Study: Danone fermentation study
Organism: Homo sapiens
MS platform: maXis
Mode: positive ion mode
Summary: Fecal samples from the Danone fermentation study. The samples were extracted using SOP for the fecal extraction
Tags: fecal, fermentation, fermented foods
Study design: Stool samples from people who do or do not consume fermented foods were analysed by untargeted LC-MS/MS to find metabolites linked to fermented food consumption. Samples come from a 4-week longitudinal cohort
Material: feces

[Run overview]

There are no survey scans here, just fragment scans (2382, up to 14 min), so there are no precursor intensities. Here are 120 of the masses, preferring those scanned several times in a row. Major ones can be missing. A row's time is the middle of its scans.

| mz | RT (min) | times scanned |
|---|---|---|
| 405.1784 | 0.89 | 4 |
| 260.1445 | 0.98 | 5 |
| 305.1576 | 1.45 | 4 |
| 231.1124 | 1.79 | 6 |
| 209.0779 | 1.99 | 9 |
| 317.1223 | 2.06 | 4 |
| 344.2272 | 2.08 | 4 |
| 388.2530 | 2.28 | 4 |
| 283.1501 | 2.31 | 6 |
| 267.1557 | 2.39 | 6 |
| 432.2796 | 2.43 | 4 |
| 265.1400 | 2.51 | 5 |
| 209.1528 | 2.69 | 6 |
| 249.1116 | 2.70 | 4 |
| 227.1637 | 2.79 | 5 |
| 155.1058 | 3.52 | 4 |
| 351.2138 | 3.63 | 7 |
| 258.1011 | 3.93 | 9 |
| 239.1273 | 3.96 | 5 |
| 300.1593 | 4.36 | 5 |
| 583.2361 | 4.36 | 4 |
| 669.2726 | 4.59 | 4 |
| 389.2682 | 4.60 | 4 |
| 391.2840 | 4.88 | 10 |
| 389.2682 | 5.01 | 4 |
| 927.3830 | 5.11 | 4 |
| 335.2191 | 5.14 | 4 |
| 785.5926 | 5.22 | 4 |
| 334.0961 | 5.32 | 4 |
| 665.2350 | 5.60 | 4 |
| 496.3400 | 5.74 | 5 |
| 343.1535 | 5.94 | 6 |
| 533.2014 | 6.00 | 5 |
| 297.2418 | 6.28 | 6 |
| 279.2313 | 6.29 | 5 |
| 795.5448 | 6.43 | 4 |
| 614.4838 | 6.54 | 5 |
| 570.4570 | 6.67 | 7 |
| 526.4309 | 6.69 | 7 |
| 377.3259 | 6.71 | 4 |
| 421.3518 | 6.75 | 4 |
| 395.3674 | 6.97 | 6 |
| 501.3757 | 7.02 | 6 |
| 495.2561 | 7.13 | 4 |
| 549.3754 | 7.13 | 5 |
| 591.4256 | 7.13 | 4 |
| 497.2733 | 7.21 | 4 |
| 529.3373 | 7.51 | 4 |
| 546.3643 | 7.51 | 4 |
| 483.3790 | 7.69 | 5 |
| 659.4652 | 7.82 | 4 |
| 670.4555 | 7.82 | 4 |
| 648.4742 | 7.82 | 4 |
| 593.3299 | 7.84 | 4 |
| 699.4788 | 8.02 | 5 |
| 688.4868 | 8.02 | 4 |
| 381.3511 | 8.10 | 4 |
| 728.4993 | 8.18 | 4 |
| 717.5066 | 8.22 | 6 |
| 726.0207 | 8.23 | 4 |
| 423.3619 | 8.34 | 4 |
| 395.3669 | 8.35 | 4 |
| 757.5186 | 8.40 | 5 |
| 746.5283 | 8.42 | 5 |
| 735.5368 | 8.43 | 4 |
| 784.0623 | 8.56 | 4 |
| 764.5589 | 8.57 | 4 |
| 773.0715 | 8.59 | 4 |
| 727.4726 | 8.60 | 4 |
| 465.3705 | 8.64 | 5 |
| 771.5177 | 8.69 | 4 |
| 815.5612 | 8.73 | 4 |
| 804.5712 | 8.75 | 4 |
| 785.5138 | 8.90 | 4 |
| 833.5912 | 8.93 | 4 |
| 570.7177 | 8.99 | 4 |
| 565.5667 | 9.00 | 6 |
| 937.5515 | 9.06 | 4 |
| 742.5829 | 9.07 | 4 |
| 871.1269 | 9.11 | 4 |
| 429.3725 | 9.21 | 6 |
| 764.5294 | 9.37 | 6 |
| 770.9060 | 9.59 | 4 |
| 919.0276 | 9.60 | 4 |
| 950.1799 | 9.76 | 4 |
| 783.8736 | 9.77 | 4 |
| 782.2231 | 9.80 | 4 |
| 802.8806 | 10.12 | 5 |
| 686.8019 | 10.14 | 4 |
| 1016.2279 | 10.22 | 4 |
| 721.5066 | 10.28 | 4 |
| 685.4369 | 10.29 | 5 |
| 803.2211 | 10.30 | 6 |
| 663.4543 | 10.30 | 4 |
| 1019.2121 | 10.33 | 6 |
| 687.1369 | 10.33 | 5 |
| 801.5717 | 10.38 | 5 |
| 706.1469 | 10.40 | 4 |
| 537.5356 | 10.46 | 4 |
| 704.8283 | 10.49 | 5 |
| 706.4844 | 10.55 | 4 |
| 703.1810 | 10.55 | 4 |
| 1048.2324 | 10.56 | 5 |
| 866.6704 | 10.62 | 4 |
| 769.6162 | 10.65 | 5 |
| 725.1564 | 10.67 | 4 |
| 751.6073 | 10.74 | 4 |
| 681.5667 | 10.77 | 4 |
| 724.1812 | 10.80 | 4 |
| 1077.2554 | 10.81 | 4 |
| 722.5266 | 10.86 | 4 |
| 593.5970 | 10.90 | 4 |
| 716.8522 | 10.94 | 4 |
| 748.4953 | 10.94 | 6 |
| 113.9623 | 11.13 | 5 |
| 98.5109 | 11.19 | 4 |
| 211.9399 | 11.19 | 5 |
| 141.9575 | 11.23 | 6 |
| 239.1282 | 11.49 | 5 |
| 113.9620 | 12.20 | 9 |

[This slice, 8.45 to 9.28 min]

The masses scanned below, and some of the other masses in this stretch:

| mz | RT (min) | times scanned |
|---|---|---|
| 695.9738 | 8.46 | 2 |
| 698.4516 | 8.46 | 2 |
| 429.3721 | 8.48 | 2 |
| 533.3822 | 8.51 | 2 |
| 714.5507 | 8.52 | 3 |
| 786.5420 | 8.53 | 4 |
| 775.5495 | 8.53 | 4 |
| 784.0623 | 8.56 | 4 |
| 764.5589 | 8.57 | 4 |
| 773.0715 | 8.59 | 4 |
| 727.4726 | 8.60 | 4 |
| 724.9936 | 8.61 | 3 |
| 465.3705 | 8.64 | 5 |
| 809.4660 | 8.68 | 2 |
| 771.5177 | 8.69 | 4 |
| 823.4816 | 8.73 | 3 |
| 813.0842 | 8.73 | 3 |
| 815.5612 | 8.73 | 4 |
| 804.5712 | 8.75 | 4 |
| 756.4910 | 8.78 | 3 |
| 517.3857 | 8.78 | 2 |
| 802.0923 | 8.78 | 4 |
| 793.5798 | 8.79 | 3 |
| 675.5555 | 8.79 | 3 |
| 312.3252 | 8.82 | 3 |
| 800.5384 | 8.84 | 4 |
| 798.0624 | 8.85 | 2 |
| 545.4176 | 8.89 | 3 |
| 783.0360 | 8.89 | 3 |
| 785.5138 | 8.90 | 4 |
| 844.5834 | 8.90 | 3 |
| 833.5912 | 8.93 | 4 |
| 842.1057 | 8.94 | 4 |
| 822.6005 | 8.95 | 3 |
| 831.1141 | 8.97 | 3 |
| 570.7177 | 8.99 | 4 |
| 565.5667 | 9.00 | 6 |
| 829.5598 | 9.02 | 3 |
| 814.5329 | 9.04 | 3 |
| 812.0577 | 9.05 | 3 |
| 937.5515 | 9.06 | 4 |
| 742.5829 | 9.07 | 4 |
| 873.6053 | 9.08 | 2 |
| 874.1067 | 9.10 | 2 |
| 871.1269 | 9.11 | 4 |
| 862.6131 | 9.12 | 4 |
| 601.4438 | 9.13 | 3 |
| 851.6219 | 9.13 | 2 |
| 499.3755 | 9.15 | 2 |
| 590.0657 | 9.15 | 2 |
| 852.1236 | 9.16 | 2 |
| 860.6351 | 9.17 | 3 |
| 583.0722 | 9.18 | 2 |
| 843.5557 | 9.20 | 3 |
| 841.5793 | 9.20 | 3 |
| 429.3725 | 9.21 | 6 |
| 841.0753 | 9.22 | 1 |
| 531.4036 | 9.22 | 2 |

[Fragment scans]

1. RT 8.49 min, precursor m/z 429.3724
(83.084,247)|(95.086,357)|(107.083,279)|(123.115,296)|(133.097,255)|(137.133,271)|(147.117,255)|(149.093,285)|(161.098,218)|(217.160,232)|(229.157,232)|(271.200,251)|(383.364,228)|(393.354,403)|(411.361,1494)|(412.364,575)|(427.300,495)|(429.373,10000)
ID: Neutral losses: H2O to 411.361. Low-mass fragments fit 147.117 C11H15+, 95.086 C7H11+.

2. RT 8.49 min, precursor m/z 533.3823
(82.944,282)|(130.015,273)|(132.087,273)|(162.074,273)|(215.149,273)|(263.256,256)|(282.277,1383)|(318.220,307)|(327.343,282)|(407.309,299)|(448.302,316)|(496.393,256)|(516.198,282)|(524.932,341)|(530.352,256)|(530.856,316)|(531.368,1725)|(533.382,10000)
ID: No annotation.

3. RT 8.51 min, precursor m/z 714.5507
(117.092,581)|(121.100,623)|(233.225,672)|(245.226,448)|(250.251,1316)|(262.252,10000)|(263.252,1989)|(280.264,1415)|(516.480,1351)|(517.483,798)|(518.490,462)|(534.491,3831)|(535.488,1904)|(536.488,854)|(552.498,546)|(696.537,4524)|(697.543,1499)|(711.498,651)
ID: Tentatively the lipid HexCer 34:2;O3 (C40H75NO9, [M+H]+).

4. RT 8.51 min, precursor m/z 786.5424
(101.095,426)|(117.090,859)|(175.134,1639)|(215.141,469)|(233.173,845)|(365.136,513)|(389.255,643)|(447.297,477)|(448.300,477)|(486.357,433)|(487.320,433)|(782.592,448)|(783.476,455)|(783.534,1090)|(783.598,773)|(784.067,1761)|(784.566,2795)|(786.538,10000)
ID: Best ion formula, uncertain: C46H77NO7P+. This scan alone may not settle the call.

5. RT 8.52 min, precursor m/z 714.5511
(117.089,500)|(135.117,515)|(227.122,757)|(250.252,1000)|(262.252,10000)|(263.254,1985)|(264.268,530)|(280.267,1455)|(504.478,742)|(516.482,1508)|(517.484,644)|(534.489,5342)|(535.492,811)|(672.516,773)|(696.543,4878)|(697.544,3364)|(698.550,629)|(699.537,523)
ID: Ion formula C40H76NO9+; adduct and structure open. This scan alone may not settle the call.

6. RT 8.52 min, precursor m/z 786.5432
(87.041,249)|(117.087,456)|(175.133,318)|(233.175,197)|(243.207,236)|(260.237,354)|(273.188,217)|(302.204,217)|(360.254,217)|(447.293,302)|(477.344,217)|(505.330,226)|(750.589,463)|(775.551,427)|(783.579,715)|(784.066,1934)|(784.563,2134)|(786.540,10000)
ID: Best ion formula, uncertain: C46H77NO7P+. This scan alone may not settle the call.

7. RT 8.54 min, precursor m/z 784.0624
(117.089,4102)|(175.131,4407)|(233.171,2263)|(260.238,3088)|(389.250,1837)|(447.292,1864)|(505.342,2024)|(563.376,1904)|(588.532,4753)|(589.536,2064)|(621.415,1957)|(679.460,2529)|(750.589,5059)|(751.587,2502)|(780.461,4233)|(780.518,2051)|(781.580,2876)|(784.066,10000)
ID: Unknown.

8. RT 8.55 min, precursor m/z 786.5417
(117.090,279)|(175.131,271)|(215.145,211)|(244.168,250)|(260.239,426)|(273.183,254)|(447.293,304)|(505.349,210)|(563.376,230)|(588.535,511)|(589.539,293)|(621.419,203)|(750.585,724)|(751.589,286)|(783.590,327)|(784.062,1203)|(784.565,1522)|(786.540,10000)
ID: Best ion formula, uncertain: C46H77NO7P+. This scan alone may not settle the call.

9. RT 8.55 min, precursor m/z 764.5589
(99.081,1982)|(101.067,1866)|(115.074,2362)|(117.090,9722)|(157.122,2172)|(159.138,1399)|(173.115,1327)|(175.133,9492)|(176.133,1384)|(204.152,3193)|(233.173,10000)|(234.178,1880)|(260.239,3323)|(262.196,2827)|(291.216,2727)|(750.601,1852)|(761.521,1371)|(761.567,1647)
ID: Tentatively the lipid PC O-36:6 (C44H78NO7P, [M+H]+). This scan alone may not settle the call.

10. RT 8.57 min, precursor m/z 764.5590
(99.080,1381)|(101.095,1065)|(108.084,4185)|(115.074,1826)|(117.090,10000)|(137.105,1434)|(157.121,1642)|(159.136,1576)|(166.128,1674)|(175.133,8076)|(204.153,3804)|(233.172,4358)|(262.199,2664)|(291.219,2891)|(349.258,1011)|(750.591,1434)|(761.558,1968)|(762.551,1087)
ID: Best ion formula, uncertain: C44H79NO7P+. This scan alone may not settle the call.

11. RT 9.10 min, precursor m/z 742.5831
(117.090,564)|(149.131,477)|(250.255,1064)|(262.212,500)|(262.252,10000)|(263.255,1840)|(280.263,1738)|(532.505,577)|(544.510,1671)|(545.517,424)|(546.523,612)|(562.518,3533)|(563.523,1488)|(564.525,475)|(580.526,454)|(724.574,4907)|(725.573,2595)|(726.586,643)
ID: Likely formula C42H79NO9 ([M+H]+, ion C42H80NO9+). Class: Sphingolipids.

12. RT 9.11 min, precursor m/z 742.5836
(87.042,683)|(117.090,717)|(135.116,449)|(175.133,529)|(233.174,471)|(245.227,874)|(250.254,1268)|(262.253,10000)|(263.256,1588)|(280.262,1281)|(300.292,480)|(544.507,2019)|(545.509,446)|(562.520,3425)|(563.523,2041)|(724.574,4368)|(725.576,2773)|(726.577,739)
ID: Ion formula C42H80NO9+; adduct and structure open. This scan alone may not settle the call.

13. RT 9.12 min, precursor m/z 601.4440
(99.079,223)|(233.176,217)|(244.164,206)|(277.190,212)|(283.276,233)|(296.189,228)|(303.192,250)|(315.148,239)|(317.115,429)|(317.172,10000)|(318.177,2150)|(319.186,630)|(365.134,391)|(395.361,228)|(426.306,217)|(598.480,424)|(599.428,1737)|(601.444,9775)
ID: Best ion formula, uncertain: C37H61O6+. This scan alone may not settle the call.

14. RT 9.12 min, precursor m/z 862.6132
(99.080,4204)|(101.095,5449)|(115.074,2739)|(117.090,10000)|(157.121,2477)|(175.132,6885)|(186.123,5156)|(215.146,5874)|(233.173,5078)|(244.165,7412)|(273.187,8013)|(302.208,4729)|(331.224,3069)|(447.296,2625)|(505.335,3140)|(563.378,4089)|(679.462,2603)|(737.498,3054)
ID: Low-mass fragments fit 157.121 C9H17O2+.

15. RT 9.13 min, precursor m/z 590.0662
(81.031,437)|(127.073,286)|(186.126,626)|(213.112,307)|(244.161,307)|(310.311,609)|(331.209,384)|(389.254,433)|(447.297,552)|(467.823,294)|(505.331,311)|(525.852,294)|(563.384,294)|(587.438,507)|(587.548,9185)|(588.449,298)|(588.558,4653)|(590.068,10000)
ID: Likely inorganic or metal-containing ion.

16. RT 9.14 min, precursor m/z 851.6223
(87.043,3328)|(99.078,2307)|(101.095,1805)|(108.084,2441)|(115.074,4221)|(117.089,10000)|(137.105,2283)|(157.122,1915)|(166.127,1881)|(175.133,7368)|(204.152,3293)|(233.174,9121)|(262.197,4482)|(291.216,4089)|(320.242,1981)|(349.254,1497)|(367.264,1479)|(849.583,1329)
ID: Low-mass fragments fit 157.122 C9H17O2+, 87.043 C4H7O2+.

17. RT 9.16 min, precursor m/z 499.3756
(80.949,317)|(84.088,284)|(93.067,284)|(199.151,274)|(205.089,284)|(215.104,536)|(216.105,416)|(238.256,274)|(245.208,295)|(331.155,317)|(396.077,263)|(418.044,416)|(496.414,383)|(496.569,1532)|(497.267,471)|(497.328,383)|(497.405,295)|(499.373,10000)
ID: Best ion formula, uncertain: C30H52NaO4+. This scan alone may not settle the call.

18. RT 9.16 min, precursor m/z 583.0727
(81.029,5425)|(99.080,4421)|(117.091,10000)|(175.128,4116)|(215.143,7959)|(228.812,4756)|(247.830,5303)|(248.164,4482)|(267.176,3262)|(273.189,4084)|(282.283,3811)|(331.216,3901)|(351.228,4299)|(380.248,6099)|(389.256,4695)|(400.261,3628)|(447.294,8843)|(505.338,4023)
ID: Low-mass fragments fit 117.091 C6H13O2+, 99.080 C6H11O+.

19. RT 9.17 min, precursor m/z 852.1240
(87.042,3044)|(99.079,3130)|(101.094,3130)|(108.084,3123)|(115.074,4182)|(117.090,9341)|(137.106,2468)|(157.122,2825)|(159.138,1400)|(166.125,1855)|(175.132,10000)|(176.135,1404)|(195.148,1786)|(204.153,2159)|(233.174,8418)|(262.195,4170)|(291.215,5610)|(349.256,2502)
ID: Low-mass fragments fit 159.138 C9H19O2+, 157.122 C9H17O2+.

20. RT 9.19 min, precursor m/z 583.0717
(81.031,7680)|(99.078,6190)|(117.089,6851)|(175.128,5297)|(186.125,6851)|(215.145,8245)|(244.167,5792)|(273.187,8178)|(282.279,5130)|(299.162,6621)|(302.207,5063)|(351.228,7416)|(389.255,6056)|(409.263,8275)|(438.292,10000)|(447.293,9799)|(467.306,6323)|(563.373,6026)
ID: Unassigned.

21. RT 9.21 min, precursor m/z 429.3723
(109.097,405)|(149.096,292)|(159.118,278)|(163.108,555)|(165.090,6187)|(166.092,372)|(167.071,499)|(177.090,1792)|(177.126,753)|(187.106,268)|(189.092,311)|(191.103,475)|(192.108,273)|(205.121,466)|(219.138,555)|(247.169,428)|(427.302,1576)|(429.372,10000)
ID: Likely formula C29H48O2 ([M+H]+, ion C29H49O2+). Class: Prenol lipids.
Structure candidates for C29H48O2 [M+H]+, most likely first: Cc1c(C)c2c(c(C)c1O)CCC(C)(C=CCC(C)CCCC(C)CCCC(C)C)O2 (25%); Cc1c(C)c2c(c(C)c1O)CCC(C)(CCCC(C)CCCC(C)CCC1CC1C)O2 (4%); C=C(C)C(CCC(C)CCCC(C)C)CCC1(C)CCc2c(C)c(O)c(C)c(C)c2O1 (3%); something else (68%)

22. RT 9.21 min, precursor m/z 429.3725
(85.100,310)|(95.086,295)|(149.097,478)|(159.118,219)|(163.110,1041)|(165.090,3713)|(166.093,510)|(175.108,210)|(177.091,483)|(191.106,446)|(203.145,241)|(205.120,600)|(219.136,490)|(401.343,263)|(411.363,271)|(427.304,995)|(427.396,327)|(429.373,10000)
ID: Ion formula C29H49O2+; adduct and structure open. This scan alone may not settle the call.

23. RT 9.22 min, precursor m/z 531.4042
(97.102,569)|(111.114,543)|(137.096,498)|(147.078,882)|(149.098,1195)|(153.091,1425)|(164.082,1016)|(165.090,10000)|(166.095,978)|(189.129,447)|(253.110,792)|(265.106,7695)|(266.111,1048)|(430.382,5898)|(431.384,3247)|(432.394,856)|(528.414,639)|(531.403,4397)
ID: Best ion formula, uncertain: C30H59O5S+. This scan alone may not settle the call.
Structure candidates for C30H58O5S [M+H]+, most likely first: CCCCCCCCCCCCOC(=O)CCSCCC(=O)OCCCCCCC(O)CCCCC (8%); Didodecyl 3,3'-sulphinylbispropionate, CCCCCCCCCCCCOC(=O)CC[S+]([O-])CCC(=O)OCCCCCCCCCCCC (8%); CCCCCCCCCCCCOC(=O)CCSCC(O)C(=O)OCCCCCCCCCCCC (4%); something else (80%)

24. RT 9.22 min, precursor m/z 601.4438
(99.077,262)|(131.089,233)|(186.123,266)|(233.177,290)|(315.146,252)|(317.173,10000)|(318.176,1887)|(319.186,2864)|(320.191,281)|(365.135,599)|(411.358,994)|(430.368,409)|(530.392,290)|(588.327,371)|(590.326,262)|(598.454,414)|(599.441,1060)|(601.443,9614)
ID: Best ion formula, uncertain: C37H61O6+. This scan alone may not settle the call.

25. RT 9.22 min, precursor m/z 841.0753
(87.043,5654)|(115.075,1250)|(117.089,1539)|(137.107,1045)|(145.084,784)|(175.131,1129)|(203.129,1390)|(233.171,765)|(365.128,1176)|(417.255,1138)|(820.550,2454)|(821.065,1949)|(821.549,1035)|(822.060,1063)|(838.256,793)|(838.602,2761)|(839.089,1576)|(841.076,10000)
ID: Neutral losses: HF to 821.065. Low-mass fragments fit 137.107 C8H13N2+, 115.075 C6H11O2+.

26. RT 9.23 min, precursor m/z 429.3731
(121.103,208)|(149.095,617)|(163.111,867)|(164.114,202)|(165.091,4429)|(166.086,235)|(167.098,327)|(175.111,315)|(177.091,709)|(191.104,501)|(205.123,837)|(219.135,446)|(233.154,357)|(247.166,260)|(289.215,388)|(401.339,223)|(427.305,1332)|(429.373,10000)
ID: Ion formula C29H49O2+; adduct and structure open. This scan alone may not settle the call.

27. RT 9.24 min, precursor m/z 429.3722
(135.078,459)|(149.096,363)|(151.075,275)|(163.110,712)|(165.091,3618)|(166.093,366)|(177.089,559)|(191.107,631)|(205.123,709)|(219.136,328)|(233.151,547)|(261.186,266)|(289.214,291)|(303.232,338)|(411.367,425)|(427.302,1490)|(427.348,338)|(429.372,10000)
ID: Ion formula C29H49O2+; adduct and structure open. This scan alone may not settle the call.

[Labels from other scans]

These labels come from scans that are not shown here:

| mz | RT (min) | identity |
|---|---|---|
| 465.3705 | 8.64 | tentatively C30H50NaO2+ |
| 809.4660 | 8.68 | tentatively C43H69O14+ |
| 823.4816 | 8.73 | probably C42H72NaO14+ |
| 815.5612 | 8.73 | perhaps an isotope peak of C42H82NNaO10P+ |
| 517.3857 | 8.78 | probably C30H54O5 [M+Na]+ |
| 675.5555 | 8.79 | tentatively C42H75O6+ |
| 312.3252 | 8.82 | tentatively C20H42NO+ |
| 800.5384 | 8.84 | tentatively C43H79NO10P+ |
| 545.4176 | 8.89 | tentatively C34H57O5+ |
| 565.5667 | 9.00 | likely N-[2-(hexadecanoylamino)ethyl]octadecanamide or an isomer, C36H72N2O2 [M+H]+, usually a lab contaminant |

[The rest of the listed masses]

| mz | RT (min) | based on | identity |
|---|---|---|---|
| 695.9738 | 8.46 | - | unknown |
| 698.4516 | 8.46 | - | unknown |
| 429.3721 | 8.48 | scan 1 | unknown |
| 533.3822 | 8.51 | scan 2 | unknown |
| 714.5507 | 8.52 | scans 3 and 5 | tentatively HexCer 34:2;O3, C40H75NO9 [M+H]+ |
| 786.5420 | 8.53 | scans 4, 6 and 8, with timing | tentatively C46H77NO7P+, though it may just be [M+Na]+ of the molecule that gives 764.5589 (tentatively PC O-36:6) |
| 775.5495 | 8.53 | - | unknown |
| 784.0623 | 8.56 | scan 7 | unknown |
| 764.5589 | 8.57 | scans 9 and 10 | tentatively PC O-36:6, C44H78NO7P [M+H]+ |
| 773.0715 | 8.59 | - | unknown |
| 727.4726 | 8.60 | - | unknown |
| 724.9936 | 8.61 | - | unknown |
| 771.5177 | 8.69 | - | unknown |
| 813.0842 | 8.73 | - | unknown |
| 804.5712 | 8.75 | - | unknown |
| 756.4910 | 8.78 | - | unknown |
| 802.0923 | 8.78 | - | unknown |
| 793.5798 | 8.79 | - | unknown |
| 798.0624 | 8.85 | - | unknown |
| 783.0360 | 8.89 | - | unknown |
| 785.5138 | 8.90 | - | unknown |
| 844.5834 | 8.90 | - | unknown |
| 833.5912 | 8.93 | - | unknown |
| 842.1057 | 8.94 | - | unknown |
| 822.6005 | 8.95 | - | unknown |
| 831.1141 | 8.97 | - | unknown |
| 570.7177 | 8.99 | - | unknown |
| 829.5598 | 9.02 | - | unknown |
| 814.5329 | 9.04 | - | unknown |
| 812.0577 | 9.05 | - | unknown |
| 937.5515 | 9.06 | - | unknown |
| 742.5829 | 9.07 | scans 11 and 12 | probably C42H79NO9 [M+H]+ |
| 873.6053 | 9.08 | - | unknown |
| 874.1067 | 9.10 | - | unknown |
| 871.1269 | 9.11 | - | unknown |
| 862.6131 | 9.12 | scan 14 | unknown |
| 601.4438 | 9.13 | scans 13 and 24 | tentatively C37H61O6+ |
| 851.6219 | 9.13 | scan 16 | unknown |
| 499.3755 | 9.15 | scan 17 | tentatively C30H52NaO4+ |
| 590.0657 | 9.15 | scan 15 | probably an inorganic or metal-containing ion |
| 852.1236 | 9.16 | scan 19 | unknown |
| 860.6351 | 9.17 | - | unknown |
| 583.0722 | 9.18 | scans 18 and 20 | unknown |
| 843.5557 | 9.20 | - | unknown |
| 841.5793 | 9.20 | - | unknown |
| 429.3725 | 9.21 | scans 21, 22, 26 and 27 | probably C29H48O2 [M+H]+ |
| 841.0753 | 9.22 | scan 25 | unknown |
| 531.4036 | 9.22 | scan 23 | tentatively C30H59O5S+ |